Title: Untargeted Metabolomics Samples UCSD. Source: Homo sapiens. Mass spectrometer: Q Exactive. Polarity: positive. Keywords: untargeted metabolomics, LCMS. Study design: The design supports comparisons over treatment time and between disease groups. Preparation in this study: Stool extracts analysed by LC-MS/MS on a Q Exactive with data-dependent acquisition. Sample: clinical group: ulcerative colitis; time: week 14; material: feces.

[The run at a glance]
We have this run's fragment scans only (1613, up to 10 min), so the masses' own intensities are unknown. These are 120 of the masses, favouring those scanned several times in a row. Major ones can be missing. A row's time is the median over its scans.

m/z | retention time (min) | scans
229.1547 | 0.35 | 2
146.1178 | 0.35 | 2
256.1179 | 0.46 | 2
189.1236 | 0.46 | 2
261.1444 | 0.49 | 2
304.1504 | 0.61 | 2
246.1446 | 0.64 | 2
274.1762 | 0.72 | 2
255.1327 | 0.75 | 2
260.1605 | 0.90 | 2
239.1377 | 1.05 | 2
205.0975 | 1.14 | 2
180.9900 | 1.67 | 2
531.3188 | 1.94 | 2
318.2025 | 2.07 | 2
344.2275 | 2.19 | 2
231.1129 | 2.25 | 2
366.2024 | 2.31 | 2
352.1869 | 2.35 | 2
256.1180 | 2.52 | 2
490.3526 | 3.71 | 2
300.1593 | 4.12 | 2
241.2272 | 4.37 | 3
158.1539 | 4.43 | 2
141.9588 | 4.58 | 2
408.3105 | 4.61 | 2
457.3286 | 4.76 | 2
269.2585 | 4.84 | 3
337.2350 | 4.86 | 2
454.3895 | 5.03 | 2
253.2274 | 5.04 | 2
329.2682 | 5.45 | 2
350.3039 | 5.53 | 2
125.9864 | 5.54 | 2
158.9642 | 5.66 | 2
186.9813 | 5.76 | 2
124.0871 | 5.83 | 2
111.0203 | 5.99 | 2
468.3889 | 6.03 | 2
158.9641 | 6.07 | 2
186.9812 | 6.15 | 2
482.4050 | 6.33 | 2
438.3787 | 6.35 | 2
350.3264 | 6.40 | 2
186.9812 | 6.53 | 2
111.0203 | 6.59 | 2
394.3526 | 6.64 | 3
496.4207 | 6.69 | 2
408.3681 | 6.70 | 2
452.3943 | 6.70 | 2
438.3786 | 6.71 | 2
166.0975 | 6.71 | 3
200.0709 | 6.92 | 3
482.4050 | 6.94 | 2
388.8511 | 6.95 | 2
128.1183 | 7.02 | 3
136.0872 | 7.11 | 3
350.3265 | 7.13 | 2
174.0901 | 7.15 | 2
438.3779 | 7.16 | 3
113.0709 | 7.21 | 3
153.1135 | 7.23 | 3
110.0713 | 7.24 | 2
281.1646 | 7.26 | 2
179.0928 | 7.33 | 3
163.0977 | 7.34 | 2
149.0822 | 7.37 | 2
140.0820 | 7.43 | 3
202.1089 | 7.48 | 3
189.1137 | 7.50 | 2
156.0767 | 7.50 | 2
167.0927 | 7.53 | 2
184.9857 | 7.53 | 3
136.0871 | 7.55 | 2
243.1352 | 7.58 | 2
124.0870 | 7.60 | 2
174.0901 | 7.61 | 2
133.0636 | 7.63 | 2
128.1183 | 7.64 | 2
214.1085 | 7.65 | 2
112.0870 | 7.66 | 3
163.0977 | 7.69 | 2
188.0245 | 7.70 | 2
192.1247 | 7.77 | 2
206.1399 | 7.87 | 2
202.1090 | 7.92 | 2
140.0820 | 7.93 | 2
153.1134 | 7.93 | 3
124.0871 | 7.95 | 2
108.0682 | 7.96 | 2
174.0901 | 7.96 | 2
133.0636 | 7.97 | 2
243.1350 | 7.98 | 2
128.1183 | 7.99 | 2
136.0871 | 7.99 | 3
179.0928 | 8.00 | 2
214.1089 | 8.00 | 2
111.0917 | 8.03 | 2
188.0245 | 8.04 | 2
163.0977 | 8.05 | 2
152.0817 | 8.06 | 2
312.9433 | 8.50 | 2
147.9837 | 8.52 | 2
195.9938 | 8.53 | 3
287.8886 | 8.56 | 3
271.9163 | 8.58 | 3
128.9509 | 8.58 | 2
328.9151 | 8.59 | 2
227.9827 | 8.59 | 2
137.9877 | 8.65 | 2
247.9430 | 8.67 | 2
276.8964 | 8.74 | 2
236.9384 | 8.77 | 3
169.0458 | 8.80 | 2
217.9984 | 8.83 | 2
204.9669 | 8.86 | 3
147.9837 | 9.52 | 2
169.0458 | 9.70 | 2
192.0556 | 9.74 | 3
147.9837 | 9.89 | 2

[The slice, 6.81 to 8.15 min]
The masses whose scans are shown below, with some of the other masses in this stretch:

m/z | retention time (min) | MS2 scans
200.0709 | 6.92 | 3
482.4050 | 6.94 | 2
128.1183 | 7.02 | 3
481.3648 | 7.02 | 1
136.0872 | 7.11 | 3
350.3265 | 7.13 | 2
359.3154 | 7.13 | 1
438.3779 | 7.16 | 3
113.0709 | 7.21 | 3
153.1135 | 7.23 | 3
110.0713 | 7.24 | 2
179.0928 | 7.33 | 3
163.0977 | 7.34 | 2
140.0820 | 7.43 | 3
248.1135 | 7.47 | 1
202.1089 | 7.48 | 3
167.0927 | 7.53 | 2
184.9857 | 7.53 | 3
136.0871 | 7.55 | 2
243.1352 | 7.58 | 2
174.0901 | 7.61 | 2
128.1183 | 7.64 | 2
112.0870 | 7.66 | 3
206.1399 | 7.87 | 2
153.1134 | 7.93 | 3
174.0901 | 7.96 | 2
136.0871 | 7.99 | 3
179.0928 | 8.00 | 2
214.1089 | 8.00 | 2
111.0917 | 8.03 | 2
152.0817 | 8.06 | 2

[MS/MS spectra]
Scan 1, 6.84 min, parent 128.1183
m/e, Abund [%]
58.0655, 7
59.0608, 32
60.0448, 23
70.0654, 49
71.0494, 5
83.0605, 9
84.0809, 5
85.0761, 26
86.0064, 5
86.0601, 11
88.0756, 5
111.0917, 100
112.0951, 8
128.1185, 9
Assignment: Ion formula C6H14N3+; adduct and structure open. Confidence 1.00.
Peak formulas, by exact mass:
  128.1185 = C6H14N3+ (precursor)
  111.0917 = C6H11N2+
  85.0761 = C4H9N2+
  84.0809 = C5H10N+
  83.0605 = C4H7N2+
  70.0654 = C4H8N+
  59.0608 = C2H7N2+
  58.0655 = C3H8N+
Structure candidates for C6H13N3 [M+H]+, most likely first:
  2-(2-methyl-4,5-dihydroimidazol-1-yl)ethanamine, CC1=NCCN1CCN 10%
  other 90%

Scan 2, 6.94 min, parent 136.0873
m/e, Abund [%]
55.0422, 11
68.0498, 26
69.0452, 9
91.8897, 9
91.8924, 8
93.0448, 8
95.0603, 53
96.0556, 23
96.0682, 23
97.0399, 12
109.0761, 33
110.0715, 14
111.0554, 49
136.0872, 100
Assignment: Ion formula C7H10N3+; adduct and structure open. Confidence 0.94.
Peak formulas, by exact mass:
  136.0872 = C7H10N3+ (precursor)
  110.0715 = C5H8N3+
  109.0761 = C6H9N2+
  96.0556 = C4H6N3+
  95.0603 = C5H7N2+
  93.0448 = C5H5N2+
  69.0452 = C3H5N2+
  68.0498 = C4H6N+

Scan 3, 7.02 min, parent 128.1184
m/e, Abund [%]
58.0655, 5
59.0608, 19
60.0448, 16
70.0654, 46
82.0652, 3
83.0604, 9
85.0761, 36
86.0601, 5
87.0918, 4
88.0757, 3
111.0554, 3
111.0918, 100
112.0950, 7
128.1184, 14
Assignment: Ion formula C6H14N3+; adduct and structure open. Confidence 1.00.
Peak formulas, by exact mass:
  128.1184 = C6H14N3+ (precursor)
  111.0918 = C6H11N2+
  85.0761 = C4H9N2+
  83.0604 = C4H7N2+
  70.0654 = C4H8N+
  59.0608 = C2H7N2+
  58.0655 = C3H8N+
Structure candidates for C6H13N3 [M+H]+, most likely first:
  2-(2-methyl-4,5-dihydroimidazol-1-yl)ethanamine, CC1=NCCN1CCN 10%
  other 90%

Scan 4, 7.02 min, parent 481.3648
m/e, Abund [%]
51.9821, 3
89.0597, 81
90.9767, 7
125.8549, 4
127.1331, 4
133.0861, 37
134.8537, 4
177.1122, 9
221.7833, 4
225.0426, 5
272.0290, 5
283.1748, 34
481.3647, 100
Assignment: By mass alone: 133.0861 C6H13O3+, 89.0597 C4H9O2+. Commonly read as 133.0861 (polyethylene glycol unit), 89.0597 (polyethylene glycol unit), though other structures fit. Formula: undetermined. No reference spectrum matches.

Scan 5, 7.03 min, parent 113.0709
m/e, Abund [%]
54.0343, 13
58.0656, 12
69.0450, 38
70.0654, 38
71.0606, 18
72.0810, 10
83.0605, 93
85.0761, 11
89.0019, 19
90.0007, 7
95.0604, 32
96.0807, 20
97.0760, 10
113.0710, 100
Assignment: C5H9N2O+; most likely C5H8N2O as [M+H]+. No structure assigned. Confidence 0.76.
Peak formulas, by exact mass:
  113.0710 = C5H9N2O+ (precursor)
  95.0604 = C5H7N2+
  85.0761 = C4H9N2+
  83.0605 = C4H7N2+
  71.0606 = C3H7N2+
  70.0654 = C4H8N+
  69.0450 = C3H5N2+
  58.0656 = C3H8N+
  54.0343 = C3H4N+

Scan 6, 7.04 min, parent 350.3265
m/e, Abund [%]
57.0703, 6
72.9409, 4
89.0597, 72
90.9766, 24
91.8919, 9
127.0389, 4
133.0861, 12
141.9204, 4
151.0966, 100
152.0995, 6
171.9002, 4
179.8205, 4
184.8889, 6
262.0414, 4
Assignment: C19H44NO4+; most likely C19H40O4 as [M+NH4]+. No structure assigned. Confidence 0.86. Class: Organooxygen compounds. This scan alone may not settle the call.
Peak formulas, by exact mass:
  151.0966 = C6H15O4+
  57.0703 = C4H9+
Structure candidates for C19H40O4 [M+NH4]+, most likely first:
  2-[2-(2-tridecoxyethoxy)ethoxy]ethanol, CCCCCCCCCCCCCOCCOCCOCCO 42%
  2-[2-(2-tridecan-2-yloxyethoxy)ethoxy]ethanol, CCCCCCCCCCCC(C)OCCOCCOCCO 5%
  2-[2-[2-(11-methyldodecoxy)ethoxy]ethoxy]ethanol, CC(C)CCCCCCCCCCOCCOCCOCCO 3%
  other 50%

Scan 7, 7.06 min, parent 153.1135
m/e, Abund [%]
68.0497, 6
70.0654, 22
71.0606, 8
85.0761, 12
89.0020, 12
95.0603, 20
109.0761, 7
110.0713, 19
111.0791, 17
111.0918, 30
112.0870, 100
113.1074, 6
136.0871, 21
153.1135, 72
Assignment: Ion formula C7H13N4+; adduct and structure open. Confidence 1.00.
Peak formulas, by exact mass:
  153.1135 = C7H13N4+ (precursor)
  136.0871 = C7H10N3+
  113.1074 = C6H13N2+
  112.0870 = C5H10N3+
  111.0918 = C6H11N2+
  110.0713 = C5H8N3+
  109.0761 = C6H9N2+
  95.0603 = C5H7N2+
  85.0761 = C4H9N2+
  71.0606 = C3H7N2+
  70.0654 = C4H8N+
  68.0497 = C4H6N+

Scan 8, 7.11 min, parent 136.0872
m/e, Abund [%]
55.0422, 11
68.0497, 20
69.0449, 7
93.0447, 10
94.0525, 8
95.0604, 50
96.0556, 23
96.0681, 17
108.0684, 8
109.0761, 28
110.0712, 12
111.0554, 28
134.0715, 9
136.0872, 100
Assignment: Ion formula C7H10N3+; adduct and structure open. Confidence 0.94.
Peak formulas, by exact mass:
  136.0872 = C7H10N3+ (precursor)
  110.0712 = C5H8N3+
  109.0761 = C6H9N2+
  108.0684 = C6H8N2+•
  96.0556 = C4H6N3+
  95.0604 = C5H7N2+
  94.0525 = C5H6N2+•
  93.0447 = C5H5N2+
  69.0449 = C3H5N2+
  68.0497 = C4H6N+

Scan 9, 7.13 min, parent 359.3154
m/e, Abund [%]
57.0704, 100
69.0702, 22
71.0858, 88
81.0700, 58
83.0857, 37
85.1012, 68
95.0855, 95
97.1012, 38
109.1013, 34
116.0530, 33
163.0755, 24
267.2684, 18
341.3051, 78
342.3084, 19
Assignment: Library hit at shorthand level: MG 18:0 | C21H42O4 | [M+H]+. Class: monoacylglycerol.
Peak formulas, by exact mass:
  341.3051 = C21H41O3+
  267.2684 = C18H35O+
  109.1013 = C8H13+
  97.1012 = C7H13+
  95.0855 = C7H11+
  85.1012 = C6H13+
  83.0857 = C6H11+
  81.0700 = C6H9+
  71.0858 = C5H11+
  69.0702 = C5H9+
  57.0704 = C4H9+

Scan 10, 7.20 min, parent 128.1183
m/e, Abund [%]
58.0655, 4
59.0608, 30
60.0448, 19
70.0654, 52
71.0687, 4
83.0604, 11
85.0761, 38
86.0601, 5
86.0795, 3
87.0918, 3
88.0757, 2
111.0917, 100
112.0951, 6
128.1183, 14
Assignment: Ion formula C6H14N3+; adduct and structure open. Confidence 1.00.
Peak formulas, by exact mass:
  128.1183 = C6H14N3+ (precursor)
  111.0917 = C6H11N2+
  85.0761 = C4H9N2+
  83.0604 = C4H7N2+
  70.0654 = C4H8N+
  59.0608 = C2H7N2+
  58.0655 = C3H8N+
Structure candidates for C6H13N3 [M+H]+, most likely first:
  2-(2-methyl-4,5-dihydroimidazol-1-yl)ethanamine, CC1=NCCN1CCN 10%
  other 90%

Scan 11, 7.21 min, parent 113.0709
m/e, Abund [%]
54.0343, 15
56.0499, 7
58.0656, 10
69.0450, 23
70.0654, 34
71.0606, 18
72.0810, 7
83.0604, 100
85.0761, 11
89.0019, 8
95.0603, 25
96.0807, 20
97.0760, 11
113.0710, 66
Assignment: C5H9N2O+; most likely C5H8N2O as [M+H]+. No structure assigned. Confidence 0.77.
Peak formulas, by exact mass:
  113.0710 = C5H9N2O+ (precursor)
  95.0603 = C5H7N2+
  85.0761 = C4H9N2+
  83.0604 = C4H7N2+
  71.0606 = C3H7N2+
  70.0654 = C4H8N+
  69.0450 = C3H5N2+
  58.0656 = C3H8N+
  56.0499 = C3H6N+
  54.0343 = C3H4N+

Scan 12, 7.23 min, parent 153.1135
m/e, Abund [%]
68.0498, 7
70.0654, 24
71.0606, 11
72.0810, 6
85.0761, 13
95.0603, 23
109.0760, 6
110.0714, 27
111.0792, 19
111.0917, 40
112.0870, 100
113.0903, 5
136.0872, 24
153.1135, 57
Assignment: Ion formula C7H13N4+; adduct and structure open. Confidence 1.00.
Peak formulas, by exact mass:
  153.1135 = C7H13N4+ (precursor)
  136.0872 = C7H10N3+
  112.0870 = C5H10N3+
  111.0917 = C6H11N2+
  110.0714 = C5H8N3+
  109.0760 = C6H9N2+
  95.0603 = C5H7N2+
  85.0761 = C4H9N2+
  72.0810 = C4H10N+
  71.0606 = C3H7N2+
  70.0654 = C4H8N+
  68.0498 = C4H6N+

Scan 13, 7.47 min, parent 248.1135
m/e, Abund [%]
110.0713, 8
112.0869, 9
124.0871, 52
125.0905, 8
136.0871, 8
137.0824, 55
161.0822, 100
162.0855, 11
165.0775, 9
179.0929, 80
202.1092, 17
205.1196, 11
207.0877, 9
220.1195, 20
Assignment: Best ion formula, uncertain: C11H14N5O2+. Confidence 0.61.
Peak formulas, by exact mass:
  220.1195 = C10H14N5O+
  207.0877 = C9H11N4O2+
  202.1092 = C10H12N5+
  179.0929 = C8H11N4O+
  165.0775 = C7H9N4O+
  161.0822 = C8H9N4+
  137.0824 = C6H9N4+
  136.0871 = C7H10N3+
  124.0871 = C6H10N3+
  112.0869 = C5H10N3+
  110.0713 = C5H8N3+

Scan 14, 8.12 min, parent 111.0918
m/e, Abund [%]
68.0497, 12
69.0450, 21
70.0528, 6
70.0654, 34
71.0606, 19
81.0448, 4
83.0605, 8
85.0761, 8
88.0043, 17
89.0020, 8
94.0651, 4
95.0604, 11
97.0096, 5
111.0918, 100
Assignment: Ion formula C6H11N2+; adduct and structure open. Confidence 1.00.
Peak formulas, by exact mass:
  111.0918 = C6H11N2+ (precursor)
  95.0604 = C5H7N2+
  94.0651 = C6H8N+
  85.0761 = C4H9N2+
  83.0605 = C4H7N2+
  81.0448 = C4H5N2+
  71.0606 = C3H7N2+
  70.0654 = C4H8N+
  69.0450 = C3H5N2+
  68.0497 = C4H6N+

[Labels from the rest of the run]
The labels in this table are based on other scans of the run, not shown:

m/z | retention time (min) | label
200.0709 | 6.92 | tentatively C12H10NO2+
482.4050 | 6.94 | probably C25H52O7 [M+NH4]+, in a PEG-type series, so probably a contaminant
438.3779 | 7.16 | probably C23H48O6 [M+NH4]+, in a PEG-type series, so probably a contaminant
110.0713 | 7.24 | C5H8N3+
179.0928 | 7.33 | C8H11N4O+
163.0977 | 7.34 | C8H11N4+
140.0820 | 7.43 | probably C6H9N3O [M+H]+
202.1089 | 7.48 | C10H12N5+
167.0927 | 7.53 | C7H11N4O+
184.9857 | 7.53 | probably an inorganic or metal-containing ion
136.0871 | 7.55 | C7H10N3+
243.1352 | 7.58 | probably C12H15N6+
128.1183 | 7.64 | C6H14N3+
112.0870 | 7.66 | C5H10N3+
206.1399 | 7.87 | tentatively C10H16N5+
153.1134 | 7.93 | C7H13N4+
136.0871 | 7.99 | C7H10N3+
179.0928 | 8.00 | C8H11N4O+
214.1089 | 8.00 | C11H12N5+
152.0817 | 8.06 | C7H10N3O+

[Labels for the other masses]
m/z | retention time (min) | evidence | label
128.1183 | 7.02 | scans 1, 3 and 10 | C6H14N3+
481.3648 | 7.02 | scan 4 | unlabelled
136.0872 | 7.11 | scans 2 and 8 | C7H10N3+
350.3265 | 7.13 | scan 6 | probably C19H40O4 [M+NH4]+, in a PEG-type series, so probably a contaminant
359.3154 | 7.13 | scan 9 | putatively MG 18:0, C21H42O4 [M+H]+
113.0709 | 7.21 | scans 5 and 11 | probably C5H8N2O [M+H]+
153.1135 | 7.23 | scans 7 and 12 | C7H13N4+
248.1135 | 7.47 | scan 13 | tentatively C11H14N5O2+
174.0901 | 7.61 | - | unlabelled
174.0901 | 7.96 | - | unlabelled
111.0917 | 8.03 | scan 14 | C6H11N2+